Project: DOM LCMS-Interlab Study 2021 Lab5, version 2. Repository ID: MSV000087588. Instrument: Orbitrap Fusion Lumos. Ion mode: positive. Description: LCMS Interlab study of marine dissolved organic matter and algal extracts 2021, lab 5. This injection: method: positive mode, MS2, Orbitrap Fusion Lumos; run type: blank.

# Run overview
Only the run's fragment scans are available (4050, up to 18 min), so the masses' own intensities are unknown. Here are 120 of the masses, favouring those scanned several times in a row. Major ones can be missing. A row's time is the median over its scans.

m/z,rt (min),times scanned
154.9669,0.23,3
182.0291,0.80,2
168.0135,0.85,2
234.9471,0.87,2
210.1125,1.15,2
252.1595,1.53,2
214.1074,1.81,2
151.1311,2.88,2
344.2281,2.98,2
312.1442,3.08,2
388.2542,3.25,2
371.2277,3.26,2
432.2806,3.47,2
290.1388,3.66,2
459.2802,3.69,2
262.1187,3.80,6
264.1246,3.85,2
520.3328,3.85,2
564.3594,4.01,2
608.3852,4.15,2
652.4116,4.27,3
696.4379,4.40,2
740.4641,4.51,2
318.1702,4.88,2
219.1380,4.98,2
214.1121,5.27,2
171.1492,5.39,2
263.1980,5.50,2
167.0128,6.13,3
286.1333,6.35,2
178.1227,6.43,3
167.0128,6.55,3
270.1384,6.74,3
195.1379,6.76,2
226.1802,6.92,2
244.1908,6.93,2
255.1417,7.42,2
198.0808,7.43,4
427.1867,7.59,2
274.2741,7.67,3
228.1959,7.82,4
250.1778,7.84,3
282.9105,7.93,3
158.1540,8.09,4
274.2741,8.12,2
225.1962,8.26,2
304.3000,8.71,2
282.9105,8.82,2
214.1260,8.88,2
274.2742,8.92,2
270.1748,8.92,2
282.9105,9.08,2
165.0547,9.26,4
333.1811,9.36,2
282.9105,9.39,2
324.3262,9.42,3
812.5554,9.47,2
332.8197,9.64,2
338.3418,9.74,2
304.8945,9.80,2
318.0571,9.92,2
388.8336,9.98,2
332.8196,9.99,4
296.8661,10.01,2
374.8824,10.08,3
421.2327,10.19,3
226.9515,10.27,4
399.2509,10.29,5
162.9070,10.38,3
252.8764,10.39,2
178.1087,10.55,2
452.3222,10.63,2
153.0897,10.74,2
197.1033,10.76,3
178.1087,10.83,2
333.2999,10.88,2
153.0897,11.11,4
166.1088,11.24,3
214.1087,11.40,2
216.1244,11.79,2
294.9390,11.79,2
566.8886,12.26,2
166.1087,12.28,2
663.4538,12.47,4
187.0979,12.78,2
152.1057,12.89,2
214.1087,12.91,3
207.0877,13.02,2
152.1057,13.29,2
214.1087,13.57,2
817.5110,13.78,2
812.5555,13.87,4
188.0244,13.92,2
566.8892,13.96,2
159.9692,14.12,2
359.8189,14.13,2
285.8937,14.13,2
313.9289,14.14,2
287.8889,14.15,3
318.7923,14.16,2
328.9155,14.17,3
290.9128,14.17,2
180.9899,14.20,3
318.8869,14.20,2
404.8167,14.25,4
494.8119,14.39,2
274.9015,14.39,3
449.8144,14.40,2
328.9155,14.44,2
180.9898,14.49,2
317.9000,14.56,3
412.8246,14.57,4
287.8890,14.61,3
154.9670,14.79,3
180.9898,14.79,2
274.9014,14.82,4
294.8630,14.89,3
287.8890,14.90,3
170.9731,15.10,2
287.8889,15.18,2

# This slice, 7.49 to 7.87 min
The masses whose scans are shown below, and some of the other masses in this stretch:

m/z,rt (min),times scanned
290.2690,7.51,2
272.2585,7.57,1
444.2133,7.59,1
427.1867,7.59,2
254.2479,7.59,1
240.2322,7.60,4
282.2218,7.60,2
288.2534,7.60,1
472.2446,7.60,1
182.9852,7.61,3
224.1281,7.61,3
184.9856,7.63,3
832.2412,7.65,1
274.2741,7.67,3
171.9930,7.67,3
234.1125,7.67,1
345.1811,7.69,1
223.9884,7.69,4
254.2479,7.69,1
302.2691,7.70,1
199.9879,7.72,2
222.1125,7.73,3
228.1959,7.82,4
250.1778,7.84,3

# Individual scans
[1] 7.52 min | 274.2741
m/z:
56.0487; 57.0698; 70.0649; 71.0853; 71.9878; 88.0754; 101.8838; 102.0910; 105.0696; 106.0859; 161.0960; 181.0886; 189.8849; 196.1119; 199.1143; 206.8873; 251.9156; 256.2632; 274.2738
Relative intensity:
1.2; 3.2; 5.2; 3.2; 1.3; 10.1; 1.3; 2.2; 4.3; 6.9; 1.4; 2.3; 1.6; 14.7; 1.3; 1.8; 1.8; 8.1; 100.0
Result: The ion is C16H36NO2+. Confidence 1.00. Likely class: Fatty Acyls.
Peaks:
  274.2738 = precursor
  256.2632 = C16H34NO+ (H2O lost)
  71.0853 = C5H11+
  57.0698 = C4H9+

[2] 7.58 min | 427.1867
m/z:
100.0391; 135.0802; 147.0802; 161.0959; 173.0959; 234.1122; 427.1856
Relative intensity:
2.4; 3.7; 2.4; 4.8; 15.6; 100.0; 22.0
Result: Best ion formula, uncertain: C23H27N2O6+. Confidence 0.83.
Peaks:
  427.1856 = precursor
  234.1122 = C13H16NO3+
  173.0959 = C12H13O+
  161.0959 = C11H13O+

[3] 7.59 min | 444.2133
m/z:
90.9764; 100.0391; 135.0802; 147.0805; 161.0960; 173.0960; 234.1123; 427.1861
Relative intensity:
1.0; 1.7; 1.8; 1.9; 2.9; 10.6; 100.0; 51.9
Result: The ion is C23H30N3O6+. Confidence 1.00. Likely class: Benzene and substituted derivatives.
Peaks:
  427.1861 = C23H27N2O6+ (NH3 lost)
  234.1123 = C13H16NO3+
  173.0960 = C12H13O+

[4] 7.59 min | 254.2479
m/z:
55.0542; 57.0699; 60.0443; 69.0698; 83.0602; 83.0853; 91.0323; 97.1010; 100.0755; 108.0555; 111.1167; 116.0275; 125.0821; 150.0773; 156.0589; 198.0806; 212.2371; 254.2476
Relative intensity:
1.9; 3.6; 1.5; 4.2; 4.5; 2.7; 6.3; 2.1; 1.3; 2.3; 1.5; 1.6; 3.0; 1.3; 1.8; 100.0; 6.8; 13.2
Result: The ion is C16H32NO+. A better scan would help confirm this. Much of the strong signal is not assigned to this ion.

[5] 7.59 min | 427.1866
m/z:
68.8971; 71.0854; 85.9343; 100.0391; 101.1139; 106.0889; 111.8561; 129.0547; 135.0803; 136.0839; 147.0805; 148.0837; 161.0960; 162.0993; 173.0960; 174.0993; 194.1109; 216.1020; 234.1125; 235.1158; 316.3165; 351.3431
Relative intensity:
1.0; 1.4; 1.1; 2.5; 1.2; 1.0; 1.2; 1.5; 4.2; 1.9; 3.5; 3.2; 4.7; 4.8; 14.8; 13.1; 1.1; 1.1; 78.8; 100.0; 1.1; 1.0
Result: The ion is C23H27N2O6+. Confidence 0.92. Likely class: Benzene and substituted derivatives.
Peaks:
  234.1125 = C13H16NO3+
  173.0960 = C12H13O+
  161.0960 = C11H13O+
  135.0803 = C9H11O+

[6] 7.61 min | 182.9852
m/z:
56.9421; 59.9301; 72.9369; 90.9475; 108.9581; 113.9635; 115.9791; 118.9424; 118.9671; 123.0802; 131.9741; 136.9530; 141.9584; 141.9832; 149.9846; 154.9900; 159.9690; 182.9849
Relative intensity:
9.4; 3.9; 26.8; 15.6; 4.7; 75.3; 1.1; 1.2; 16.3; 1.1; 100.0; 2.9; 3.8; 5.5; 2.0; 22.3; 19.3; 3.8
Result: Reads as inorganic or metal-containing ion. Confidence 0.80.

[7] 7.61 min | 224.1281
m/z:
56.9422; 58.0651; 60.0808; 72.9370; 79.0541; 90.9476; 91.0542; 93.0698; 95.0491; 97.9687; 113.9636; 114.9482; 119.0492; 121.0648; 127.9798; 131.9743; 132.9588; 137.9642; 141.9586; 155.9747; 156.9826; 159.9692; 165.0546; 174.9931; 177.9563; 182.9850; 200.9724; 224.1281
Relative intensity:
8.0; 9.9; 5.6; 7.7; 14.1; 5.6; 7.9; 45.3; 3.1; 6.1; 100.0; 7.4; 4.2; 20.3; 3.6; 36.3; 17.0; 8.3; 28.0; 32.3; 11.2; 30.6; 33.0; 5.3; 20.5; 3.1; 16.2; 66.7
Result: Best ion formula, uncertain: C12H18NO3+. Much of the strong signal is not assigned to this ion.

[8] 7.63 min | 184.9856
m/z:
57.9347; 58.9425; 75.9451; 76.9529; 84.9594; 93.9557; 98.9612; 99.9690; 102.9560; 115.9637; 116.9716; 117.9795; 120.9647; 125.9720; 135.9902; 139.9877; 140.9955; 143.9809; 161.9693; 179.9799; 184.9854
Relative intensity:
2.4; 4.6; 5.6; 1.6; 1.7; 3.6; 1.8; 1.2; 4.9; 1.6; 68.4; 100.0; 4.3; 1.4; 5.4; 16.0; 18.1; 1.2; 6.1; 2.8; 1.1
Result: Reads as inorganic or metal-containing ion. Confidence 0.80.

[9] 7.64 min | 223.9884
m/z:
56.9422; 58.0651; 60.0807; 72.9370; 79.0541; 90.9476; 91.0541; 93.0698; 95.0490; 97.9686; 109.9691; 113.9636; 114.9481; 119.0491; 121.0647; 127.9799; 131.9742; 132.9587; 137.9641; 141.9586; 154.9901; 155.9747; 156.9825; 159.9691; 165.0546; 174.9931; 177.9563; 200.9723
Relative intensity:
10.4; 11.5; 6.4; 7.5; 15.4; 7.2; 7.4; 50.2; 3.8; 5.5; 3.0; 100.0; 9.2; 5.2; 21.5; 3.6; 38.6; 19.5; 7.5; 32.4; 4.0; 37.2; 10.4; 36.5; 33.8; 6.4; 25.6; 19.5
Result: Reads as inorganic or metal-containing ion. Confidence 0.80.

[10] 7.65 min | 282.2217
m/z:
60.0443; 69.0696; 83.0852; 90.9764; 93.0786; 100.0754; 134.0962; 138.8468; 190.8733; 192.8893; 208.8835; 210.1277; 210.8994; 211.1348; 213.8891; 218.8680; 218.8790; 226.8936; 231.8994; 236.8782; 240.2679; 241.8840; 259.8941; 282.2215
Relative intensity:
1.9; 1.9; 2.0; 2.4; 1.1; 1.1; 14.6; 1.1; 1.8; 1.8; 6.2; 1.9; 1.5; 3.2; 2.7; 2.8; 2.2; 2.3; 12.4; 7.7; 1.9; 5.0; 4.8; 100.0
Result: Low-mass fragments fit 134.0962 C9H12N+, 83.0852 C6H11+, 69.0696 C5H9+, 60.0443 C2H6NO+.

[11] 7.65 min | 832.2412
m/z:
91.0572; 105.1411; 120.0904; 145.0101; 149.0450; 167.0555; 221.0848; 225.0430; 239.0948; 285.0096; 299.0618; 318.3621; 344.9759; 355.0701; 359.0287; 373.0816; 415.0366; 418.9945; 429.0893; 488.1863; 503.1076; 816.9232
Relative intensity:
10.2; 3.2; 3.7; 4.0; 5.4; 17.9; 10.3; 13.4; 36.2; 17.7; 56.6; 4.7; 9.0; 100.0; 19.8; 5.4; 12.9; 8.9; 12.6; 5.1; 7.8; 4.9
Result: Reads as siloxane background ion. Confidence 0.95.

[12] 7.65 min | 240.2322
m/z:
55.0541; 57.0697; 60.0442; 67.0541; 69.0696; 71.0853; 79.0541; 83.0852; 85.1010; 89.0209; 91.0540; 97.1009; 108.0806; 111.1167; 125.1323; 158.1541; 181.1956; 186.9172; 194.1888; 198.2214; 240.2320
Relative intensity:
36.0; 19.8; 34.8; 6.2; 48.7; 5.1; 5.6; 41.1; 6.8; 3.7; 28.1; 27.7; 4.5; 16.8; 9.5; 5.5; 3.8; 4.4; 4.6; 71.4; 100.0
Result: The ion is C15H30NO+. Confidence 1.00.
Peaks:
  240.2320 = precursor
  198.2214 = C13H28N+ (C2H2O lost)
  181.1956 = C13H25+ (C2H5NO lost)
  158.1541 = C9H20NO+ (C6H10 lost)
  125.1323 = C9H17+
  111.1167 = C8H15+
  108.0806 = C7H10N+
  97.1009 = C7H13+
  91.0540 = C7H7+
  85.1010 = C6H13+
  83.0852 = C6H11+
  79.0541 = C6H7+
  71.0853 = C5H11+
  69.0696 = C5H9+
  67.0541 = C5H7+
  60.0442 = C2H6NO+
  57.0697 = C4H9+
  55.0541 = C4H7+

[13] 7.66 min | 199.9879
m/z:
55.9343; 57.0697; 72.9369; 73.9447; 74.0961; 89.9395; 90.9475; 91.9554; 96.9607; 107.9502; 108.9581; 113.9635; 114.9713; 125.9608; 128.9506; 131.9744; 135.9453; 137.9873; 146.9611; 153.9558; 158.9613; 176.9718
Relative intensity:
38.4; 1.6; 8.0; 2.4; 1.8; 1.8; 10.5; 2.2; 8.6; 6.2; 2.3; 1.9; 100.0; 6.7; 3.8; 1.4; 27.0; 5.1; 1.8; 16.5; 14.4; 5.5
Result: Reads as inorganic or metal-containing ion. Confidence 0.80.

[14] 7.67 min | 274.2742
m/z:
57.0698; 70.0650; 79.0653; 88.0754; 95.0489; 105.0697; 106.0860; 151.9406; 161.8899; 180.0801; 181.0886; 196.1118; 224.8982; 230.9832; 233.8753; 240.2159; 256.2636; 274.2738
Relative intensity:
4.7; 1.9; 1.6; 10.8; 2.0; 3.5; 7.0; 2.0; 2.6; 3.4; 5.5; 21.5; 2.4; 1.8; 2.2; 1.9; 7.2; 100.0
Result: The ion is C16H36NO2+.

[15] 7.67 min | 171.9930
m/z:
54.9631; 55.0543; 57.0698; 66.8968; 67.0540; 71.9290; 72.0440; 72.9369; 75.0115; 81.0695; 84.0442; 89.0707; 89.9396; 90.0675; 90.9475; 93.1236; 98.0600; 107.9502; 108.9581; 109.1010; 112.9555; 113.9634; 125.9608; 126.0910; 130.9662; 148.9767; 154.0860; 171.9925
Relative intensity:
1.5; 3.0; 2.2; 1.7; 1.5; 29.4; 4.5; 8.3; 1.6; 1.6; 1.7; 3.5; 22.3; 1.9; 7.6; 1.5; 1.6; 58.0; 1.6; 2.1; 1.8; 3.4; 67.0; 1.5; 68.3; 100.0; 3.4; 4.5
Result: Reads as iron adduct ion (FeC4H8N2O2+). Confidence 0.90.

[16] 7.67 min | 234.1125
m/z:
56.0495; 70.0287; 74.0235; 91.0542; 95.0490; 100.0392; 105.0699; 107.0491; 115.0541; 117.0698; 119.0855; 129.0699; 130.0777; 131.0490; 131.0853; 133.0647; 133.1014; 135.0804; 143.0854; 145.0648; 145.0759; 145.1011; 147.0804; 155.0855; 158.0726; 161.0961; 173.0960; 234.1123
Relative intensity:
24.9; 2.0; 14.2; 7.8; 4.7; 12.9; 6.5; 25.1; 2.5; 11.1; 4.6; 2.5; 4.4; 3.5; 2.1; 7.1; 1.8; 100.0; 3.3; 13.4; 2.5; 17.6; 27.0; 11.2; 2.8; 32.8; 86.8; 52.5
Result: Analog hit: Metaxalone | Cc1cc(C)cc(OCC2CNC(=O)O2)c1 | [M+H]+ | delta +12.0000 | +C. So [M+H]+ of C13H15NO3. The scaffold is a hypothesis.
Peaks:
  234.1123 = precursor
  173.0960 = C12H13O+ (CH3NO2 lost)
  161.0961 = C11H13O+ (C2H3NO2 lost)
  155.0855 = C12H11+ (CH5NO3 lost)
  147.0804 = C10H11O+ (C3H5NO2 lost)
  145.1011 = C11H13+ (C2H3NO3 lost)
  145.0648 = C10H9O+ (C3H7NO2 lost)
  143.0854 = C11H11+ (C2H5NO3 lost)
  135.0804 = C9H11O+ (C4H5NO2 lost)
  133.1014 = C10H13+
  131.0853 = C10H11+
  131.0490 = C9H7O+
  129.0699 = C10H9+
  119.0855 = C9H11+
  117.0698 = C9H9+
  115.0541 = C9H7+
  107.0491 = C7H7O+
  105.0699 = C8H9+
  100.0392 = C4H6NO2+
  95.0490 = C6H7O+
  91.0542 = C7H7+
  74.0235 = C2H4NO2+
  56.0495 = C3H6N+

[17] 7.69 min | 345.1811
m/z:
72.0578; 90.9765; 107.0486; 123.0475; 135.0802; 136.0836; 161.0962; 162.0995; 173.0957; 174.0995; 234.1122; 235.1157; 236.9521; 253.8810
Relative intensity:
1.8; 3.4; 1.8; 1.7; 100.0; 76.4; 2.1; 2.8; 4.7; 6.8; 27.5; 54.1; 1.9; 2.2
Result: C19H25N2O4+; most likely C19H21NO4 as [M+NH4]+. No structure assigned. Confidence 0.70.
Chance of each structure for C19H21NO4 [M+NH4]+:
  CC(C)(c1ccc(O)cc1)c1ccc(OCC2CNC(=O)O2)cc1 (in silico) 0.11
  something else 0.89
Peaks:
  234.1122 = C13H16NO3+
  173.0957 = C12H13O+
  135.0802 = C9H11O+

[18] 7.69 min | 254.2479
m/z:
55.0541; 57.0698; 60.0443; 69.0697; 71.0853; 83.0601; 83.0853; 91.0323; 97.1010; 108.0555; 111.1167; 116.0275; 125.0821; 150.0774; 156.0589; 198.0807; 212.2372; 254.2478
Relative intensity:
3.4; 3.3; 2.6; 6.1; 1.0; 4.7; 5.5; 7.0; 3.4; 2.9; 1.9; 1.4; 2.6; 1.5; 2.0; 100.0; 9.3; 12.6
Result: The ion is C16H32NO+. A better scan would help confirm this. Much of the strong signal is not assigned to this ion.

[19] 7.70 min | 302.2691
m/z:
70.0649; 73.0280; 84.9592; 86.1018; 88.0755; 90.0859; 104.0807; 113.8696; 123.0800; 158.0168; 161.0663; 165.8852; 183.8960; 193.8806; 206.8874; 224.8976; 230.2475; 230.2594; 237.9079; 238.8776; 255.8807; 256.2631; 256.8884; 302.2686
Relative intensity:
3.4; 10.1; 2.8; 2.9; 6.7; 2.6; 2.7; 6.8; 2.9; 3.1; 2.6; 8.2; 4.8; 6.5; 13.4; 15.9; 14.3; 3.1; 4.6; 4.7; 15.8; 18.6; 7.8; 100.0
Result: Best ion formula, uncertain: C17H36NO3+. The call may need more than this one scan.

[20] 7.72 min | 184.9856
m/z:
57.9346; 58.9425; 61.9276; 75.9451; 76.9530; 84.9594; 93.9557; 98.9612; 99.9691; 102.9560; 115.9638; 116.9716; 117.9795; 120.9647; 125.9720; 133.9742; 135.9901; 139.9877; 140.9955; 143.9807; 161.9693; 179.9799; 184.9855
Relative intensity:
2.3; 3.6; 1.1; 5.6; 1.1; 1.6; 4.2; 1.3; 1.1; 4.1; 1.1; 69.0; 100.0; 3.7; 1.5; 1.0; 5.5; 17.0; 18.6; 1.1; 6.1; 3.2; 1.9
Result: Reads as inorganic or metal-containing ion. Confidence 0.80.

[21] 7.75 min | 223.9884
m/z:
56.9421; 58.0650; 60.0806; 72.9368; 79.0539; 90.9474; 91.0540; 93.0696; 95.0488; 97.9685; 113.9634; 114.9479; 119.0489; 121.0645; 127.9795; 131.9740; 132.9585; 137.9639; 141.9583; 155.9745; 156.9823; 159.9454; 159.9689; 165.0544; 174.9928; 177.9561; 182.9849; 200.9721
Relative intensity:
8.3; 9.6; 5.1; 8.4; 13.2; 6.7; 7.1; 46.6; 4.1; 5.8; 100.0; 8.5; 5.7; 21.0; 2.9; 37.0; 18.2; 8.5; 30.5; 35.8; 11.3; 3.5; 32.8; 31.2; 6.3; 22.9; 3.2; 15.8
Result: Reads as inorganic or metal-containing ion. Confidence 0.80.

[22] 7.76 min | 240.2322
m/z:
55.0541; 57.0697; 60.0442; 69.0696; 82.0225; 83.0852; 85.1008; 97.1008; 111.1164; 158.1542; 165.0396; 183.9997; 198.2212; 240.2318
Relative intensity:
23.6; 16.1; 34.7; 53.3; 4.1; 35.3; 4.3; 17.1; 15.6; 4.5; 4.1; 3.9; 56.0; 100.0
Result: The ion is C15H30NO+. Confidence 1.00.
Peaks:
  240.2318 = precursor
  198.2212 = C13H28N+ (C2H2O lost)
  158.1542 = C9H20NO+ (C6H10 lost)
  111.1164 = C8H15+
  97.1008 = C7H13+
  85.1008 = C6H13+
  83.0852 = C6H11+
  69.0696 = C5H9+
  60.0442 = C2H6NO+
  57.0697 = C4H9+
  55.0541 = C4H7+

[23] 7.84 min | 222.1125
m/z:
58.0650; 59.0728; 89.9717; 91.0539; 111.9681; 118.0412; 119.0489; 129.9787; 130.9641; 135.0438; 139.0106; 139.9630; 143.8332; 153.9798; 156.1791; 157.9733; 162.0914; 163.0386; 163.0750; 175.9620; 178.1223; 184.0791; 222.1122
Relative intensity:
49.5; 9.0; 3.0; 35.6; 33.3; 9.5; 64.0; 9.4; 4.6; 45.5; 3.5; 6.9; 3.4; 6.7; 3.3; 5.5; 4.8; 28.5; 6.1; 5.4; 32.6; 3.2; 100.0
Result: The ion is C12H16NO3+. Confidence 1.00.
Peaks:
  222.1122 = precursor
  178.1223 = C11H16NO+ (CO2 lost)
  163.0750 = C10H11O2+ (C2H5NO lost)
  163.0386 = C9H7O3+ (C3H9N lost)
  162.0914 = C10H12NO+ (C2H4O2 lost)
  135.0438 = C8H7O2+ (C4H9NO lost)
  119.0489 = C8H7O+
  118.0412 = C8H6O+•
  91.0539 = C7H7+
  58.0650 = C3H8N+

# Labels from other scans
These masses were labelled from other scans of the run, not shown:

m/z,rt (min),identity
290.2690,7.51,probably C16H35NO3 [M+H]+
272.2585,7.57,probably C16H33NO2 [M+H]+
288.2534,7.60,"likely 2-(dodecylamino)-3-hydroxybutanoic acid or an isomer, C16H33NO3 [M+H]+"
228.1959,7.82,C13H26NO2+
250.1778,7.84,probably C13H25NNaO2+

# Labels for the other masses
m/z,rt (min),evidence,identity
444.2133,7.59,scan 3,C23H30N3O6+
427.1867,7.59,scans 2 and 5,tentatively C23H27N2O6+
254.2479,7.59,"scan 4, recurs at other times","probably C16H32NO+ (the spectrum may be mixed) (perhaps background, or a peak's tail)"
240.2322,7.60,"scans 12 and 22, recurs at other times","C15H30NO+ (perhaps background, or a peak's tail)"
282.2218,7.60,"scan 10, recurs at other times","unknown (perhaps background, or a peak's tail)"
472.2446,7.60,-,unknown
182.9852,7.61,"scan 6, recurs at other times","probably an inorganic or metal-containing ion (perhaps background, or a peak's tail)"
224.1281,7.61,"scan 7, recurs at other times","tentatively C12H18NO3+ (the spectrum may be mixed) (perhaps background, or a peak's tail)"
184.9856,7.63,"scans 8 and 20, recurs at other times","probably an inorganic or metal-containing ion (perhaps background, or a peak's tail)"
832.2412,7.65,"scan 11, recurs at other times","probably a siloxane background ion (perhaps background, or a peak's tail)"
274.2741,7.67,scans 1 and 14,C16H36NO2+
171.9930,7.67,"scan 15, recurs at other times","probably an iron adduct ion (perhaps background, or a peak's tail)"
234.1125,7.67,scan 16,probably C13H15NO3 [M+H]+
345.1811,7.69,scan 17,probably C19H21NO4 [M+NH4]+
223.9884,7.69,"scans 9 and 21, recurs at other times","probably an inorganic or metal-containing ion (perhaps background, or a peak's tail)"
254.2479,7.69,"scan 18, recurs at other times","probably C16H32NO+ (the spectrum may be mixed) (perhaps background, or a peak's tail)"
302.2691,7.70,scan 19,tentatively C17H36NO3+
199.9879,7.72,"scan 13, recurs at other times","probably an inorganic or metal-containing ion (perhaps background, or a peak's tail)"
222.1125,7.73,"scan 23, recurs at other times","C12H16NO3+ (perhaps background, or a peak's tail)"